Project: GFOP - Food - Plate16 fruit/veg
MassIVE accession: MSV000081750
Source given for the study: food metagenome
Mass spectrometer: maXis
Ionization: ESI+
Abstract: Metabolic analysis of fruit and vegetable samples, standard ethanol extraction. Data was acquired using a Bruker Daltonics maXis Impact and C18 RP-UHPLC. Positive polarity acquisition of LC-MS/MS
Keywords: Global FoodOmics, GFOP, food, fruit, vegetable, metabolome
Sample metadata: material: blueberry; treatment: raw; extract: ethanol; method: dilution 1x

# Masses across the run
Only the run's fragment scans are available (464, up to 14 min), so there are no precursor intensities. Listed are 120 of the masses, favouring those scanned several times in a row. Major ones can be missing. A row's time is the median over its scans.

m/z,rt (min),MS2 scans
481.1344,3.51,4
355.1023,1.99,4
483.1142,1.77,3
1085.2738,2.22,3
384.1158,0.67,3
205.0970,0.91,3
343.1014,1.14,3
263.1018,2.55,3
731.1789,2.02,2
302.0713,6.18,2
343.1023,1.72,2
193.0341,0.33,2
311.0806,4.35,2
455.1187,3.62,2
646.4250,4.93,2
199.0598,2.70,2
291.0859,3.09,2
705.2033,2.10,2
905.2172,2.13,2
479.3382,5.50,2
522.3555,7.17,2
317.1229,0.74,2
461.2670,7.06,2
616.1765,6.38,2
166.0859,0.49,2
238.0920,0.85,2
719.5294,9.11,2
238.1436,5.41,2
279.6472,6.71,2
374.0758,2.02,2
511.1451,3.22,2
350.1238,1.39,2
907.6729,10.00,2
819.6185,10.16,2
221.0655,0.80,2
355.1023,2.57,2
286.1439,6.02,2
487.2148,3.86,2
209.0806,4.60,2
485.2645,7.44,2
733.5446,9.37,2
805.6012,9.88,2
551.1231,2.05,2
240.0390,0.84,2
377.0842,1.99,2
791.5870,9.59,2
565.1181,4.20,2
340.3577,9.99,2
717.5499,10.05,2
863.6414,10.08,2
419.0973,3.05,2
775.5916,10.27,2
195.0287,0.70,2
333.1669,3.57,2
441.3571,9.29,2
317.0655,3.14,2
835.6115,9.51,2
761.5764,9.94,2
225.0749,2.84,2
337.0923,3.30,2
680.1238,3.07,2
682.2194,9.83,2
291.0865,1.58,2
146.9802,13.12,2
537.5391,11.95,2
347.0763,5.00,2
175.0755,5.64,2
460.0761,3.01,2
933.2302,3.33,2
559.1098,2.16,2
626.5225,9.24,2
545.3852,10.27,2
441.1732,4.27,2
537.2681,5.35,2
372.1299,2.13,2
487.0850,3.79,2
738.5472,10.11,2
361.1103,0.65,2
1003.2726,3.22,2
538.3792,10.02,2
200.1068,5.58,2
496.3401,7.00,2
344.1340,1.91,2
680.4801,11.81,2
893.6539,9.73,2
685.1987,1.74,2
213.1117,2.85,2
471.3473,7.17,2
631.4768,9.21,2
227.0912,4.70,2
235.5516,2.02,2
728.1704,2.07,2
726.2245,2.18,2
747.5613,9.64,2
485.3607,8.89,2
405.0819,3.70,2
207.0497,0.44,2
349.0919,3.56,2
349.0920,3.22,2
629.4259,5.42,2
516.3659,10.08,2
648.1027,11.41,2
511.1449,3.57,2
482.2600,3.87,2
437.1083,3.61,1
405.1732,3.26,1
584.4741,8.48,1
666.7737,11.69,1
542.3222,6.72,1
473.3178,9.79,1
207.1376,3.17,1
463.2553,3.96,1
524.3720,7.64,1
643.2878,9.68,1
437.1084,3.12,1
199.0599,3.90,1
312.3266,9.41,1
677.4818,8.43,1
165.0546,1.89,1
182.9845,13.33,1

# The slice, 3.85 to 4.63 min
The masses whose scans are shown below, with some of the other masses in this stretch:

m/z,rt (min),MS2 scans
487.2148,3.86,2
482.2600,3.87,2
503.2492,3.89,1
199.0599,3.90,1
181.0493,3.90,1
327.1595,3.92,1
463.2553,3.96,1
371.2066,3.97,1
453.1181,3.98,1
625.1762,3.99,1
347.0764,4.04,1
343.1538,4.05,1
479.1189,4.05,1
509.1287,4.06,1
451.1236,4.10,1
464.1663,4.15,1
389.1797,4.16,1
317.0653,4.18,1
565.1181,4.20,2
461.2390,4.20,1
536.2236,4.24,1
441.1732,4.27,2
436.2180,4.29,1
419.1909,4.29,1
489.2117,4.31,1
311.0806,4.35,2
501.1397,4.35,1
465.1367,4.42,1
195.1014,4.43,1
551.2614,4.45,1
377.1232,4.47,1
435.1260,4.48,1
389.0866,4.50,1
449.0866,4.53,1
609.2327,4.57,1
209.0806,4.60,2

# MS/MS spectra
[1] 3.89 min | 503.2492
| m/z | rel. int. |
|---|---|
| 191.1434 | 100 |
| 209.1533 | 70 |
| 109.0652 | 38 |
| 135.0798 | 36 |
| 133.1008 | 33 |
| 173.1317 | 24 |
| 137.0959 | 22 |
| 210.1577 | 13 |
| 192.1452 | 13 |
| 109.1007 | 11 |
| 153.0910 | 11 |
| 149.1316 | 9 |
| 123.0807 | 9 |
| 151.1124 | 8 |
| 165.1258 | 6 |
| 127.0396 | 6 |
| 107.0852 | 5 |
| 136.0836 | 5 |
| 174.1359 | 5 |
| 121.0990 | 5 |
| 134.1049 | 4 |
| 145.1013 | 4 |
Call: The ion is C24H39O11+. Likely class: Fatty Acyls.
Peak assignments:
- m/z 209.1533 C13H21O2+
- m/z 191.1434 C13H19O+
- m/z 173.1317 C13H17+
- m/z 153.0910 C9H13O2+
- m/z 151.1124 C10H15O+
- m/z 149.1316 C11H17+
- m/z 145.1013 C11H13+
- m/z 137.0959 C9H13O+
- m/z 135.0798 C9H11O+
- m/z 133.1008 C10H13+
- m/z 127.0396 C6H7O3+
- m/z 123.0807 C8H11O+
- m/z 109.1007 C8H13+
- m/z 109.0652 C7H9O+
- m/z 107.0852 C8H11+

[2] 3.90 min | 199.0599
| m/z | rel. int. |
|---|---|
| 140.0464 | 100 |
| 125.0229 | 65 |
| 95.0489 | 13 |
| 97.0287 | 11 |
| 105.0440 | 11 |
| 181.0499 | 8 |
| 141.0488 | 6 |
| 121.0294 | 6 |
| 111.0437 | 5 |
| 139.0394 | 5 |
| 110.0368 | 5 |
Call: Level 3: C9H10O5 | [M+H]+ | Syringic acid or isomer | COc1cc(C(=O)O)cc(OC)c1O. Compound class: Benzenoids > Benzene and substituted derivatives.
Peak assignments:
- m/z 181.0499 C9H9O4+ (H2O lost)
- m/z 140.0464 C7H8O3+•
- m/z 125.0229 C6H5O3+ (C3H6O2 lost)
- m/z 111.0437 C6H7O2+ (C3H4O3 lost)
- m/z 97.0287 C5H5O2+
- m/z 95.0489 C6H7O+

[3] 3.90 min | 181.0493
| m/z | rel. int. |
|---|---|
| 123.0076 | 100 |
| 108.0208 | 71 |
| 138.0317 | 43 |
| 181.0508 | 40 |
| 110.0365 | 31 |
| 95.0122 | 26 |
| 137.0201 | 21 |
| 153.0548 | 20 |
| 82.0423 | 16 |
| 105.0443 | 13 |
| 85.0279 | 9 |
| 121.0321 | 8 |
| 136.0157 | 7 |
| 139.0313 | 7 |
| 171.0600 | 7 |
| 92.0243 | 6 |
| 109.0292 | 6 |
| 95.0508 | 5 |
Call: The ion is C9H9O4+. Likely class: Benzene and substituted derivatives.
Peak assignments:
- m/z 181.0508 C9H9O4+ (precursor)
- m/z 153.0548 C8H9O3+ (CO lost)
- m/z 138.0317 C7H6O3+•
- m/z 110.0365 C6H6O2+•
- m/z 109.0292 C6H5O2+ (C3H4O2 lost)
- m/z 108.0208 C6H4O2+•
- m/z 95.0122 C5H3O2+ (C4H6O2 lost)
- m/z 85.0279 C4H5O2+ (C5H4O2 lost)

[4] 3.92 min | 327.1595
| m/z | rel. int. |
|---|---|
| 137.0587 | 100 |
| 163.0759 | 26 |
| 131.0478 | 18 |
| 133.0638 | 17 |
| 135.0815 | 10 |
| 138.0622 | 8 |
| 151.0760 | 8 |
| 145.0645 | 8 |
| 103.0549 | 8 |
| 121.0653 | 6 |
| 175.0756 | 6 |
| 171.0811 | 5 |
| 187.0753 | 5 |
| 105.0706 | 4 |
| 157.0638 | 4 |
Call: The ion is C20H23O4+.
Peak assignments:
- m/z 187.0753 C12H11O2+
- m/z 175.0756 C11H11O2+
- m/z 171.0811 C12H11O+
- m/z 163.0759 C10H11O2+
- m/z 157.0638 C11H9O+
- m/z 151.0760 C9H11O2+
- m/z 145.0645 C10H9O+
- m/z 137.0587 C8H9O2+
- m/z 133.0638 C9H9O+
- m/z 121.0653 C8H9O+
- m/z 105.0706 C8H9+
- m/z 103.0549 C8H7+

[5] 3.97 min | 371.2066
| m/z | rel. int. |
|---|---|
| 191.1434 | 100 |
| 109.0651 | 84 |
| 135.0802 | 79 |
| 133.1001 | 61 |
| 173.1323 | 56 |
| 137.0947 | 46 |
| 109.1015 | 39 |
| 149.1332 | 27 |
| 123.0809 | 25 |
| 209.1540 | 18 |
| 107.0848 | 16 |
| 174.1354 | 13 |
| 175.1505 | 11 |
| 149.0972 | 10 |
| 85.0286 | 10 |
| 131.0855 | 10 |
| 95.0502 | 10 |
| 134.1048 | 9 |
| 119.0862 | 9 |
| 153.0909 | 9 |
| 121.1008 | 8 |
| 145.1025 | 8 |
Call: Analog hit: 2-Cyclohexen-1-one, 3-[3-(beta-D-glucopyranosyloxy)butyl]-2,4,4-trimethyl- | CC(CC=C1C(C)C(=O)CCC1(C)C)OC1OC(CO)C(O)C(O)C1O | [M+H]+ | delta -2.0157 | -H2. (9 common, 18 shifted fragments) So [M+H]+ of C19H30O7. The scaffold is a hypothesis.
Peak assignments:
- m/z 209.1540 C13H21O2+
- m/z 191.1434 C13H19O+
- m/z 173.1323 C13H17+
- m/z 149.1332 C11H17+
- m/z 135.0802 C9H11O+
- m/z 133.1001 C10H13+
- m/z 131.0855 C10H11+
- m/z 123.0809 C8H11O+
- m/z 121.1008 C9H13+
- m/z 119.0862 C9H11+
- m/z 109.1015 C8H13+
- m/z 109.0651 C7H9O+
- m/z 107.0848 C8H11+
- m/z 85.0286 C4H5O2+

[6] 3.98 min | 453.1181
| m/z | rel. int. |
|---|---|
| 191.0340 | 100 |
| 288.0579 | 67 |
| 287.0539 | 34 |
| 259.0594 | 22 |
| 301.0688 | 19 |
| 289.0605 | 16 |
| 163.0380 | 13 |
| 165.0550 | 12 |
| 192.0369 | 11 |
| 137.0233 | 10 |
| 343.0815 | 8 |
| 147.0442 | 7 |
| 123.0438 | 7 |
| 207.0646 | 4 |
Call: Tentatively Cinchonain-Ib, O=C1CC(c2ccc(O)c(O)c2)c2c(cc(O)c3c2OC(c2ccc(O)c(O)c2)C(O)C3)O1 (C24H20O9, [M+H]+). Likely class: Flavonoids.
Chance of each structure for C24H20O9 [M+H]+:
- Cinchonain-Ib, O=C1CC(c2ccc(O)c(O)c2)c2c(cc(O)c3c2OC(c2ccc(O)c(O)c2)C(O)C3)O1: 0.62
- cinchonain Id, O=C1CC(c2ccc(O)c(O)c2)c2c(O)cc3c(c2O1)CC(O)C(c1ccc(O)c(O)c1)O3: 0.05
- O=C1CC(c2ccc(O)c(O)c2)c2c(cc3c(c2O)CC(O)C(c2ccc(O)c(O)c2)O3)O1: 0.04
- not listed: 0.29
Peak assignments:
- m/z 343.0815 C18H15O7+
- m/z 301.0688 C16H13O6+
- m/z 287.0539 C15H11O6+
- m/z 259.0594 C14H11O5+
- m/z 207.0646 C11H11O4+
- m/z 191.0340 C10H7O4+
- m/z 165.0550 C9H9O3+
- m/z 163.0380 C9H7O3+
- m/z 147.0442 C9H7O2+
- m/z 137.0233 C7H5O3+
- m/z 123.0438 C7H7O2+

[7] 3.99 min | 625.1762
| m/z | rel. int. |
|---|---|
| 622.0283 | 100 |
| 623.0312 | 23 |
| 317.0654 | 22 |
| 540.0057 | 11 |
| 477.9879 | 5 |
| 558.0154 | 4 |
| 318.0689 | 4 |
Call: The ion is C28H33O16+. Much of the strong signal is not assigned to this ion.

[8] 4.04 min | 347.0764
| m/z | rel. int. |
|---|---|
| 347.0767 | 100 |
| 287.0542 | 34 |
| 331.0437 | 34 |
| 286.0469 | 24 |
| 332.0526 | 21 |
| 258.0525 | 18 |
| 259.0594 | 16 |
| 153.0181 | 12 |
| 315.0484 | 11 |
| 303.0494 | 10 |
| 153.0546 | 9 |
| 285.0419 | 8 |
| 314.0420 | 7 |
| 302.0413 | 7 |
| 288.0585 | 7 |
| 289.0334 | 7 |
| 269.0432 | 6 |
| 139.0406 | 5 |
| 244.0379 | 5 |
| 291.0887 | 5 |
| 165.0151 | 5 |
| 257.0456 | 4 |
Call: Level 3: C17H14O8 | [M+H]+ | Syringetin or isomer | COc1cc(-c2oc3cc(O)cc(O)c3c(=O)c2O)cc(OC)c1O. Class: Phenylpropanoids and polyketides / Flavonoids.
Peak assignments:
- m/z 347.0767 C17H15O8+ (precursor)
- m/z 332.0526 C16H12O8+•
- m/z 331.0437 C16H11O8+ (CH4 lost)
- m/z 315.0484 C16H11O7+ (CH4O lost)
- m/z 314.0420 C16H10O7+•
- m/z 303.0494 C15H11O7+ (C2H4O lost)
- m/z 302.0413 C15H10O7+•
- m/z 289.0334 C14H9O7+ (C3H6O lost)
- m/z 287.0542 C15H11O6+ (C2H4O2 lost)
- m/z 286.0469 C15H10O6+•
- m/z 269.0432 C15H9O5+ (C2H6O3 lost)
- m/z 259.0594 C14H11O5+ (C3H4O3 lost)
- m/z 258.0525 C14H10O5+•
- m/z 153.0546 C8H9O3+
- m/z 153.0181 C7H5O4+

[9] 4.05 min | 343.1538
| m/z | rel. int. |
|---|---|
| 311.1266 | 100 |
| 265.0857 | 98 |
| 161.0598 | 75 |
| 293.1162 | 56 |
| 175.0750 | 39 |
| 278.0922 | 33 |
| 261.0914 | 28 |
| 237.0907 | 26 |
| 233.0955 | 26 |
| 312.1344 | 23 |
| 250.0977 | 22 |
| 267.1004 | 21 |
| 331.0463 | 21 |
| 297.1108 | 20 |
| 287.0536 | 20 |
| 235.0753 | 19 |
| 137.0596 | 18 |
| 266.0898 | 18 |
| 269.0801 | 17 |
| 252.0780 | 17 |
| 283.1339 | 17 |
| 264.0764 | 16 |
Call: The ion is C20H23O5+.
Peak assignments:
- m/z 312.1344 C19H20O4+•
- m/z 311.1266 C19H19O4+ (CH4O lost)
- m/z 297.1108 C18H17O4+ (C2H6O lost)
- m/z 293.1162 C19H17O3+
- m/z 283.1339 C18H19O3+ (C2H4O2 lost)
- m/z 278.0922 C18H14O3+•
- m/z 269.0801 C16H13O4+ (C4H10O lost)
- m/z 267.1004 C17H15O3+ (C3H8O2 lost)
- m/z 265.0857 C17H13O3+
- m/z 264.0764 C17H12O3+•
- m/z 261.0914 C18H13O2+
- m/z 252.0780 C16H12O3+•
- m/z 250.0977 C17H14O2+•
- m/z 237.0907 C16H13O2+
- m/z 233.0955 C17H13O+
- m/z 175.0750 C11H11O2+
- m/z 161.0598 C10H9O2+
- m/z 137.0596 C8H9O2+

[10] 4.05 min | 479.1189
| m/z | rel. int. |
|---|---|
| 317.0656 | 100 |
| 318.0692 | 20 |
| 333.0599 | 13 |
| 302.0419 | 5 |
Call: The ion is C22H23O12+. Likely class: Flavonoids.
Peak assignments:
- m/z 333.0599 C16H13O8+
- m/z 317.0656 C16H13O7+

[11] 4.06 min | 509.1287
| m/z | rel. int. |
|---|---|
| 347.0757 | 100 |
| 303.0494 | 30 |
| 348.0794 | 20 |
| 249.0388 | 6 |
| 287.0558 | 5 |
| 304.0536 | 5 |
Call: C23H25O13+; most likely C23H24O13 as [M+H]+. No structure assigned.
Peak assignments:
- m/z 347.0757 C17H15O8+
- m/z 303.0494 C15H11O7+
- m/z 287.0558 C15H11O6+
- m/z 249.0388 C12H9O6+

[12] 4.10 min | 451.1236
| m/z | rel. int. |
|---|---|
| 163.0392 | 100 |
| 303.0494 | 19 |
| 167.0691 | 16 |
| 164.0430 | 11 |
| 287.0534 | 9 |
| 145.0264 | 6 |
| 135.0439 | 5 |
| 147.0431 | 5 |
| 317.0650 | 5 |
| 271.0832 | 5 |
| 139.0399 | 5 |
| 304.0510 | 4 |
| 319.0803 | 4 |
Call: C21H23O11+; most likely C21H22O11 as [M+H]+. No structure assigned.
Peak assignments:
- m/z 319.0803 C16H15O7+
- m/z 317.0650 C16H13O7+
- m/z 303.0494 C15H11O7+
- m/z 287.0534 C15H11O6+
- m/z 167.0691 C9H11O3+
- m/z 163.0392 C9H7O3+
- m/z 147.0431 C9H7O2+
- m/z 135.0439 C8H7O2+

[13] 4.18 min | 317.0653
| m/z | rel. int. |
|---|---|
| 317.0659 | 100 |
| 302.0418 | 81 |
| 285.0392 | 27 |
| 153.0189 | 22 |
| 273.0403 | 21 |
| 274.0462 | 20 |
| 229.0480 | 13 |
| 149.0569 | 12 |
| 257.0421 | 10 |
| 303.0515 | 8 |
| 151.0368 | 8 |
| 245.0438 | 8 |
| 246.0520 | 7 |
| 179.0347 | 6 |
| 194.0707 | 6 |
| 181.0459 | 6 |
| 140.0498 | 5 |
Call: The ion is C16H13O7+. Likely class: Flavonoids.
Peak assignments:
- m/z 317.0659 C16H13O7+ (precursor)
- m/z 302.0418 C15H10O7+•
- m/z 285.0392 C15H9O6+ (CH4O lost)
- m/z 274.0462 C14H10O6+•
- m/z 273.0403 C14H9O6+ (C2H4O lost)
- m/z 245.0438 C13H9O5+ (C3H4O2 lost)
- m/z 229.0480 C13H9O4+ (C3H4O3 lost)
- m/z 153.0189 C7H5O4+

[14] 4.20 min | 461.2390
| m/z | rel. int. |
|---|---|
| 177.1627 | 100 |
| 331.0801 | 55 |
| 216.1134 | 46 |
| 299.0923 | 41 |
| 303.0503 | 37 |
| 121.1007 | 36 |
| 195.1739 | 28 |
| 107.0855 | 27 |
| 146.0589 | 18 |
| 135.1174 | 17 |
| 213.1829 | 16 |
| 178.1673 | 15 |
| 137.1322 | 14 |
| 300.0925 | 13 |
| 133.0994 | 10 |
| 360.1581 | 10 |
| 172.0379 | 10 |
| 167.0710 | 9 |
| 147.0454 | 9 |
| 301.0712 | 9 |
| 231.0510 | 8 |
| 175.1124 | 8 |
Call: The ion is C22H37O10+.
Peak assignments:
- m/z 216.1134 C14H16O2+•
- m/z 195.1739 C13H23O+
- m/z 177.1627 C13H21+
- m/z 175.1124 C12H15O+
- m/z 167.0710 C9H11O3+
- m/z 137.1322 C10H17+
- m/z 135.1174 C10H15+
- m/z 121.1007 C9H13+
- m/z 107.0855 C8H11+

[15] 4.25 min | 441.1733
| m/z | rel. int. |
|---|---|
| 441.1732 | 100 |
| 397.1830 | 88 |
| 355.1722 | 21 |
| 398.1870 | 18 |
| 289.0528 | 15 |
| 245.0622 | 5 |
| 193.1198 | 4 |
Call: C19H30NaO10+; most likely C19H30O10 as [M+Na]+. No structure assigned.
Peak assignments:
- m/z 441.1732 C19H30NaO10+ (precursor)
- m/z 397.1830 C18H30NaO8+ (CO2 lost)
- m/z 355.1722 C16H28NaO7+ (C3H2O3 lost)
- m/z 289.0528 C9H14NaO9+
- m/z 245.0622 C8H14NaO7+
- m/z 193.1198 C10H18NaO2+

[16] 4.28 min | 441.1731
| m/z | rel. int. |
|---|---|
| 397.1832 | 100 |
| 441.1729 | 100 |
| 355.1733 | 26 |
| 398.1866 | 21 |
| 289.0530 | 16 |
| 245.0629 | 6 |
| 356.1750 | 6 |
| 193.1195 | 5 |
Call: C19H30NaO10+; most likely C19H30O10 as [M+Na]+. No structure assigned.
Peak assignments:
- m/z 441.1729 C19H30NaO10+ (precursor)
- m/z 397.1832 C18H30NaO8+ (CO2 lost)
- m/z 289.0530 C9H14NaO9+
- m/z 245.0629 C8H14NaO7+
- m/z 193.1195 C10H18NaO2+

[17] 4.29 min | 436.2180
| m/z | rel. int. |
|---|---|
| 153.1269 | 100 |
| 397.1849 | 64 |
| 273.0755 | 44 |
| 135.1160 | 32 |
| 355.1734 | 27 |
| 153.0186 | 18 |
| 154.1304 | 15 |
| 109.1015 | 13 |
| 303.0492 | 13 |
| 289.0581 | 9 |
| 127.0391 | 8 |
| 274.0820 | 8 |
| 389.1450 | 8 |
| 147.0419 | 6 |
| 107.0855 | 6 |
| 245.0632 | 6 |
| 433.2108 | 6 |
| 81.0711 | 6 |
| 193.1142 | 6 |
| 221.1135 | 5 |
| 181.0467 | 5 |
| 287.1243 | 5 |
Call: Appears at about the same time as scan 15, and the two masses fit one molecule, C19H30O10, as [M+Na]+ there and [M+NH4]+ here. That would make the ion C19H34NO10+.
Peak assignments:
- m/z 355.1734 C18H27O7+
- m/z 153.1269 C10H17O+
- m/z 153.0186 C7H5O4+
- m/z 135.1160 C10H15+
- m/z 127.0391 C6H7O3+
- m/z 109.1015 C8H13+
- m/z 107.0855 C8H11+

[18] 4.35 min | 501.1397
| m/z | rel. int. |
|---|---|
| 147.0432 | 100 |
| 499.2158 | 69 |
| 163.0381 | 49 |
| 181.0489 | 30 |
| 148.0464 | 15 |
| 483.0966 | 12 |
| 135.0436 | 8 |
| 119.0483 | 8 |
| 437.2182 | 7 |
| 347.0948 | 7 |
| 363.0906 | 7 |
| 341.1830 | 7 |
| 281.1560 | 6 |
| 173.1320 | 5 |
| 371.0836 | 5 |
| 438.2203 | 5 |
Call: Tentative composition C25H25O11+.
Peak assignments:
- m/z 363.0906 C14H19O11+
- m/z 347.0948 C14H19O10+
- m/z 181.0489 C9H9O4+
- m/z 173.1320 C13H17+
- m/z 163.0381 C9H7O3+
- m/z 147.0432 C9H7O2+
- m/z 135.0436 C8H7O2+
- m/z 119.0483 C8H7O+

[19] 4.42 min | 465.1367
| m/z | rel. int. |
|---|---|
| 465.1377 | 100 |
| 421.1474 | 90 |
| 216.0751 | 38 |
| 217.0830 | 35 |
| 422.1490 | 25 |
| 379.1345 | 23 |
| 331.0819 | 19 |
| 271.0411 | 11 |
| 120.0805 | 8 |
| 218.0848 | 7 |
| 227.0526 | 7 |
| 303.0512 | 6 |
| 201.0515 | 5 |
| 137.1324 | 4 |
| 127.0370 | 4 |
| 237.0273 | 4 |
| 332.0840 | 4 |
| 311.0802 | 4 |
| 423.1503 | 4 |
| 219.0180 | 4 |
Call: C20H26NaO11+; most likely C20H26O11 as [M+Na]+. No structure assigned.
Chance of each structure for C20H26O11 [M+Na]+:
- CC=Cc1cc(OC)c(OC2OC(COC(=O)CC(=O)O)C(O)C(O)C2O)c(OC)c1 (in silico): 0.18
- not listed: 0.82
Peak assignments:
- m/z 465.1377 C20H26NaO11+ (precursor)
- m/z 421.1474 C19H26NaO9+ (CO2 lost)
- m/z 379.1345 C17H24NaO8+ (C3H2O3 lost)
- m/z 331.0819 C17H15O7+
- m/z 271.0411 C9H12NaO8+
- m/z 227.0526 C8H12NaO6+
- m/z 217.0830 C11H14NaO3+
- m/z 216.0751 C11H13NaO3+•
- m/z 201.0515 C10H10NaO3+
- m/z 137.1324 C10H17+
- m/z 127.0370 C4H8NaO3+

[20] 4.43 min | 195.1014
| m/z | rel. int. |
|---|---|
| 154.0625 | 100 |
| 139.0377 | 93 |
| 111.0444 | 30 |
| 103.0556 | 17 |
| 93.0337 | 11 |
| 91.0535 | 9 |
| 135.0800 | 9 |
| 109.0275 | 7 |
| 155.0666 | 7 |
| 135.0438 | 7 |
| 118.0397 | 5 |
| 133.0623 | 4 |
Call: The ion is C11H15O3+. Likely class: Phenols.
Peak assignments:
- m/z 154.0625 C8H10O3+•
- m/z 135.0800 C9H11O+ (C2H4O2 lost)
- m/z 135.0438 C8H7O2+ (C3H8O lost)
- m/z 111.0444 C6H7O2+ (C5H8O lost)
- m/z 109.0275 C6H5O2+ (C5H10O lost)
- m/z 93.0337 C6H5O+
- m/z 91.0535 C7H7+

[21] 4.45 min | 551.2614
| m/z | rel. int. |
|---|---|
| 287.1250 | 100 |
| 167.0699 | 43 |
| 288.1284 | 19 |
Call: The ion is C30H40NaO8+.
Peak assignments:
- m/z 287.1250 C15H20NaO4+
- m/z 167.0699 C9H11O3+

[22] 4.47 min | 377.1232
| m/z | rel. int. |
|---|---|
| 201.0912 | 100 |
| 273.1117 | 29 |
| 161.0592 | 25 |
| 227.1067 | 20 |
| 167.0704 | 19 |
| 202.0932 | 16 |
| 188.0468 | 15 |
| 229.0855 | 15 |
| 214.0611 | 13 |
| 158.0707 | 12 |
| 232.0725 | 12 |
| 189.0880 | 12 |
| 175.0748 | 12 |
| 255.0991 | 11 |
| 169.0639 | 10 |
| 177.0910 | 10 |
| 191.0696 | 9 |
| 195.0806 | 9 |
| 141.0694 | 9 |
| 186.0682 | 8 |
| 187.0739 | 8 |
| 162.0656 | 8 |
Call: C19H21O8+; most likely C19H20O8 as [M+H]+. No structure assigned.
Peak assignments:
- m/z 273.1117 C16H17O4+
- m/z 232.0725 C13H12O4+•
- m/z 229.0855 C14H13O3+
- m/z 227.1067 C15H15O2+
- m/z 214.0611 C13H10O3+•
- m/z 201.0912 C13H13O2+
- m/z 195.0806 C14H11O+
- m/z 191.0696 C11H11O3+
- m/z 188.0468 C11H8O3+•
- m/z 177.0910 C11H13O2+
- m/z 175.0748 C11H11O2+
- m/z 169.0639 C12H9O+
- m/z 167.0704 C9H11O3+
- m/z 161.0592 C10H9O2+
- m/z 141.0694 C11H9+

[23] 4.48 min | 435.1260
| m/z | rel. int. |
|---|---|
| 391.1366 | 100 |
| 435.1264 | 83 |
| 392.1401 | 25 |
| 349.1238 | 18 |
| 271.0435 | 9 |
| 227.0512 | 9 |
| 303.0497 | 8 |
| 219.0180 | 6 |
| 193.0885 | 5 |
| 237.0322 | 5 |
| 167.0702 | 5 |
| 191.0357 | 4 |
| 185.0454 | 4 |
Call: C19H24NaO10+; most likely C19H24O10 as [M+Na]+. No structure assigned.
Chance of each structure for C19H24O10 [M+Na]+:
- C=CCc1ccc(OC2OC(COC(=O)CC(=O)O)C(O)C(O)C2O)c(OC)c1: 0.45
- not listed: 0.55
Peak assignments:
- m/z 435.1264 C19H24NaO10+ (precursor)
- m/z 391.1366 C18H24NaO8+ (CO2 lost)
- m/z 349.1238 C16H22NaO7+ (C3H2O3 lost)
- m/z 227.0512 C8H12NaO6+
- m/z 167.0702 C9H11O3+

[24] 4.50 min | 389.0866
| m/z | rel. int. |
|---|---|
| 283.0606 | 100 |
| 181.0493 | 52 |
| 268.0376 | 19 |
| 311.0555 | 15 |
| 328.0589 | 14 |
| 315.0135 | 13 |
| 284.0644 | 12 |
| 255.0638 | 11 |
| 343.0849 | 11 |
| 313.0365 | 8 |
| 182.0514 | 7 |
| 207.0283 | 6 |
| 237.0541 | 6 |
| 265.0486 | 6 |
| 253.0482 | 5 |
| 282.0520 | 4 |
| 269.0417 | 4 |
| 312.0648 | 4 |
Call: C19H17O9+; most likely C19H16O9 as [M+H]+. No structure assigned.
Peak assignments:
- m/z 328.0589 C17H12O7+•
- m/z 311.0555 C17H11O6+ (C2H6O3 lost)
- m/z 283.0606 C16H11O5+
- m/z 268.0376 C15H8O5+•
- m/z 265.0486 C16H9O4+
- m/z 255.0638 C15H11O4+
- m/z 253.0482 C15H9O4+
- m/z 237.0541 C15H9O3+
- m/z 207.0283 C10H7O5+
- m/z 181.0493 C9H9O4+

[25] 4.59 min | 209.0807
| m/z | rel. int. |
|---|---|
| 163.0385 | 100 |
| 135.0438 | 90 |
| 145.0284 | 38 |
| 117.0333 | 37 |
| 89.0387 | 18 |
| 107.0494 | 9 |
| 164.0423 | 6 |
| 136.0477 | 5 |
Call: Ethyl caffeate, C11H12O4, [M+H]+, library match (level 2). SMILES CCOC(=O)C=Cc1ccc(O)c(O)c1.
Peak assignments:
- m/z 163.0385 C9H7O3+ caffeoyl acylium
- m/z 145.0284 C9H5O2+
- m/z 135.0438 C8H7O2+ (piece *C=Cc1ccc(O)c(O)c1)
- m/z 117.0333 C8H5O+ (C3H8O3 lost)
- m/z 107.0494 C7H7O+
- m/z 89.0387 C7H5+

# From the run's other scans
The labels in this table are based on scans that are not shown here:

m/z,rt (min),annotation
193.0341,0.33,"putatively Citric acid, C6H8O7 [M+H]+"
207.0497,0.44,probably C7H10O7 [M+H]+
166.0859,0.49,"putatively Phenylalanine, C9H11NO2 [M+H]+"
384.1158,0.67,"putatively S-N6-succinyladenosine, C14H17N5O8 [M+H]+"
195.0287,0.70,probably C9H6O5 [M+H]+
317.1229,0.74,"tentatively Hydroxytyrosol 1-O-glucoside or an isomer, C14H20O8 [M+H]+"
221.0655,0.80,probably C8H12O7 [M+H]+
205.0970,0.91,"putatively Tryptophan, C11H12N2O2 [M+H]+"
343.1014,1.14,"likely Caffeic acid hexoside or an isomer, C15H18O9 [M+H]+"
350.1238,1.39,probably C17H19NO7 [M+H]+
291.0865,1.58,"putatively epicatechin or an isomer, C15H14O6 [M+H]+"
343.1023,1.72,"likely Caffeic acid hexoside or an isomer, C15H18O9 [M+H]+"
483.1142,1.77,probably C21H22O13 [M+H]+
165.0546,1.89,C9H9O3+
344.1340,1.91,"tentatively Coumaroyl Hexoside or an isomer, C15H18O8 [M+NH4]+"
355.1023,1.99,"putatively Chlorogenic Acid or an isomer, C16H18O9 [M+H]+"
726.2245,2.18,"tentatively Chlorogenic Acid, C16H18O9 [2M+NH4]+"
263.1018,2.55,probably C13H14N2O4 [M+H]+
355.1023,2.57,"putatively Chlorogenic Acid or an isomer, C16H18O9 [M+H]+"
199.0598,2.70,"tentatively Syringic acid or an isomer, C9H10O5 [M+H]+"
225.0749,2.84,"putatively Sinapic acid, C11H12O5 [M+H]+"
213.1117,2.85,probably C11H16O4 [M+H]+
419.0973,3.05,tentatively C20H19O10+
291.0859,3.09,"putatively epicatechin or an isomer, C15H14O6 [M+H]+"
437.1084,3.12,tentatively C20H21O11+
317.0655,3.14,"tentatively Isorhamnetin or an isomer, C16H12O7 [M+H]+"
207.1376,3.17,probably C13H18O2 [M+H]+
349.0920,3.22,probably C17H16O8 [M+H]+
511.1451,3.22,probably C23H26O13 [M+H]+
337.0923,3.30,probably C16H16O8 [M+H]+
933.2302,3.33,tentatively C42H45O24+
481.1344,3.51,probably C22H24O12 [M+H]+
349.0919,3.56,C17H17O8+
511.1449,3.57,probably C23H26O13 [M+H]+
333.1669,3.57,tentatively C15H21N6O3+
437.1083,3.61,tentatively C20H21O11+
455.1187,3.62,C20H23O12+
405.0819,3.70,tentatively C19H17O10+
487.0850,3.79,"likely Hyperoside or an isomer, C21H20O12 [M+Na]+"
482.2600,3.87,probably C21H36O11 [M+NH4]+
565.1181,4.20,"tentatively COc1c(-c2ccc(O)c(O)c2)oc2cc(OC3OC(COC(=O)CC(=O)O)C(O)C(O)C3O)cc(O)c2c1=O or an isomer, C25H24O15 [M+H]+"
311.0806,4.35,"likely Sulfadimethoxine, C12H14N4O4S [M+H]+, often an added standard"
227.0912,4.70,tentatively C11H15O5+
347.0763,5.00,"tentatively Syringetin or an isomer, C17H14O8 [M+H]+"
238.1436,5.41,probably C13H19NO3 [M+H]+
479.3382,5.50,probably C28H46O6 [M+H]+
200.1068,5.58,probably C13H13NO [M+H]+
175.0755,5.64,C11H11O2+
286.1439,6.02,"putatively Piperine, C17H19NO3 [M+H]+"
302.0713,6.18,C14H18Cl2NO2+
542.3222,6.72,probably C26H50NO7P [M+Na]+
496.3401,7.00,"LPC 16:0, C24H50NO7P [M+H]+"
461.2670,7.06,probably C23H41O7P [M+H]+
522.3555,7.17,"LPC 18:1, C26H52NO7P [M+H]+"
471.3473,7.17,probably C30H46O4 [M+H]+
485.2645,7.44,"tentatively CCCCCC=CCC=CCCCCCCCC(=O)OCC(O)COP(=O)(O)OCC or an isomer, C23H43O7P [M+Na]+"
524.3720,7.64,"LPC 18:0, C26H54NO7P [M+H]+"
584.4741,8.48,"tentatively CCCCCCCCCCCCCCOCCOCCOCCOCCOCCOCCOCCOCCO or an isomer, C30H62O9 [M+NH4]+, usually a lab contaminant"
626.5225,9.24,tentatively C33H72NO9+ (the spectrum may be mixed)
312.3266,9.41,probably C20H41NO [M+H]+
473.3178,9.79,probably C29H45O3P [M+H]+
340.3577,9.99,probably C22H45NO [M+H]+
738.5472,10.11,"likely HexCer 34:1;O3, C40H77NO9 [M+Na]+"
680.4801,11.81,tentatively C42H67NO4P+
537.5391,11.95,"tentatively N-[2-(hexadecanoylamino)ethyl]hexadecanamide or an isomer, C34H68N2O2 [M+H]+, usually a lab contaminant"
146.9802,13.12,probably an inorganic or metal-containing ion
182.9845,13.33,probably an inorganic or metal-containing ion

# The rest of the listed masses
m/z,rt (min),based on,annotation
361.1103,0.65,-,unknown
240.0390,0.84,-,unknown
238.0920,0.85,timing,probably [M+NH4]+ of the molecule that gives 221.0655 (C8H12O7)
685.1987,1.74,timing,probably [2M+H]+ of the molecule that gives 343.1023 (likely Caffeic acid hexoside or an isomer)
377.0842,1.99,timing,probably [M+Na]+ of the molecule that gives 355.1023 (putatively Chlorogenic Acid or an isomer)
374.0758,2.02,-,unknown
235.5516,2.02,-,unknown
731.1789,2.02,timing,probably [2M+Na]+ of the molecule that gives 355.1023 (putatively Chlorogenic Acid or an isomer)
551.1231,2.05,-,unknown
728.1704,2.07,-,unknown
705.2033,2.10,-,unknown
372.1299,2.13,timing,probably [M+NH4]+ of the molecule that gives 726.2245 (tentatively Chlorogenic Acid)
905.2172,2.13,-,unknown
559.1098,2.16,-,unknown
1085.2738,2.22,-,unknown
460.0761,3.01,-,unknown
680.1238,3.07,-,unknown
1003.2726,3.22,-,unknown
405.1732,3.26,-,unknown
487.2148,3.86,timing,probably [M+Na]+ of the molecule that gives 482.2600 (C21H36O11)
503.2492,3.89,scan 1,C24H39O11+
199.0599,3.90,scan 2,"tentatively Syringic acid or an isomer, C9H10O5 [M+H]+"
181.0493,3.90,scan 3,C9H9O4+
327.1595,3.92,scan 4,C20H23O4+
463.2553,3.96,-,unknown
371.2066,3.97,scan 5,probably C19H30O7 [M+H]+
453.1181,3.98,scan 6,"tentatively Cinchonain-Ib, C24H20O9 [M+H]+"
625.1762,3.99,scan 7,probably C28H33O16+ (the spectrum may be mixed)
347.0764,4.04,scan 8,"tentatively Syringetin or an isomer, C17H14O8 [M+H]+"
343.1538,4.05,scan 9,C20H23O5+
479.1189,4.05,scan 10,C22H23O12+
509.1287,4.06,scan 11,probably C23H24O13 [M+H]+
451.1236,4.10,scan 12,probably C21H22O11 [M+H]+
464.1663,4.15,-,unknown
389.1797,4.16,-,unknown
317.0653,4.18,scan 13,C16H13O7+
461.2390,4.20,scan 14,C22H37O10+
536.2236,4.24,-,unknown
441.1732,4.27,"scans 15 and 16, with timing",probably [M+Na]+ of the molecule that gives 436.2180 (C19H30O10)
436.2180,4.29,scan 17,probably C19H30O10 [M+NH4]+
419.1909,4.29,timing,probably [M+H]+ of the molecule that gives 436.2180 (C19H30O10)
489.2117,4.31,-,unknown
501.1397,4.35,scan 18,tentatively C25H25O11+
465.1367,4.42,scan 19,probably C20H26O11 [M+Na]+
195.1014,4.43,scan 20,C11H15O3+
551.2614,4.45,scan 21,C30H40NaO8+
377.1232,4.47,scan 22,probably C19H20O8 [M+H]+
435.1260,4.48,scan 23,probably C19H24O10 [M+Na]+
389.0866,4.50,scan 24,probably C19H16O9 [M+H]+
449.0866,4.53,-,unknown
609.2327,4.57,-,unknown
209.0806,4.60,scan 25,"putatively Ethyl caffeate, C11H12O4 [M+H]+"
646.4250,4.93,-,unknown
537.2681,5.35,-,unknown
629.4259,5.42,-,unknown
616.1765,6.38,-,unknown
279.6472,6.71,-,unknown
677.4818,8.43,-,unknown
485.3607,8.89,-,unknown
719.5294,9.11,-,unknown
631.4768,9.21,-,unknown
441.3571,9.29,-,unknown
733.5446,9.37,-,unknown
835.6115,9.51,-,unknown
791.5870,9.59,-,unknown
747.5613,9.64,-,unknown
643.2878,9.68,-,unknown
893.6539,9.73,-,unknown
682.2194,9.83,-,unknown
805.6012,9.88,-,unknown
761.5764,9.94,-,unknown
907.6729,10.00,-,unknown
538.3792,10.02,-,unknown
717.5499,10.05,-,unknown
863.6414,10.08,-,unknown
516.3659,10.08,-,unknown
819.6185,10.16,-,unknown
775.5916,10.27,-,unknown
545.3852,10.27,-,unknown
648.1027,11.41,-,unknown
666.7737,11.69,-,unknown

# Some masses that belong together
- At 0.80 min, 2 masses probably come from one molecule, C8H12O7: 221.0655 [M+H]+ and 238.0920 [M+NH4]+.
- At 1.72 min, 2 masses probably come from one molecule, likely Caffeic acid hexoside or an isomer (C15H18O9): 343.1023 [M+H]+ and 685.1987 [2M+H]+.
- At 1.99 min, 3 masses probably come from one molecule, putatively Chlorogenic Acid or an isomer (C16H18O9): 355.1023 [M+H]+, 377.0842 [M+Na]+ and 731.1789 [2M+Na]+.
- At 2.18 min, 2 masses probably come from one molecule, tentatively Chlorogenic Acid (C16H18O9): 726.2245 [2M+NH4]+ and 372.1299 [M+NH4]+.
- At 3.87 min, 2 masses probably come from one molecule, C21H36O11: 482.2600 [M+NH4]+ and 487.2148 [M+Na]+.
- At 4.29 min, 3 masses probably come from one molecule, C19H30O10: 436.2180 [M+NH4]+, 419.1909 [M+H]+ and 441.1732 [M+Na]+.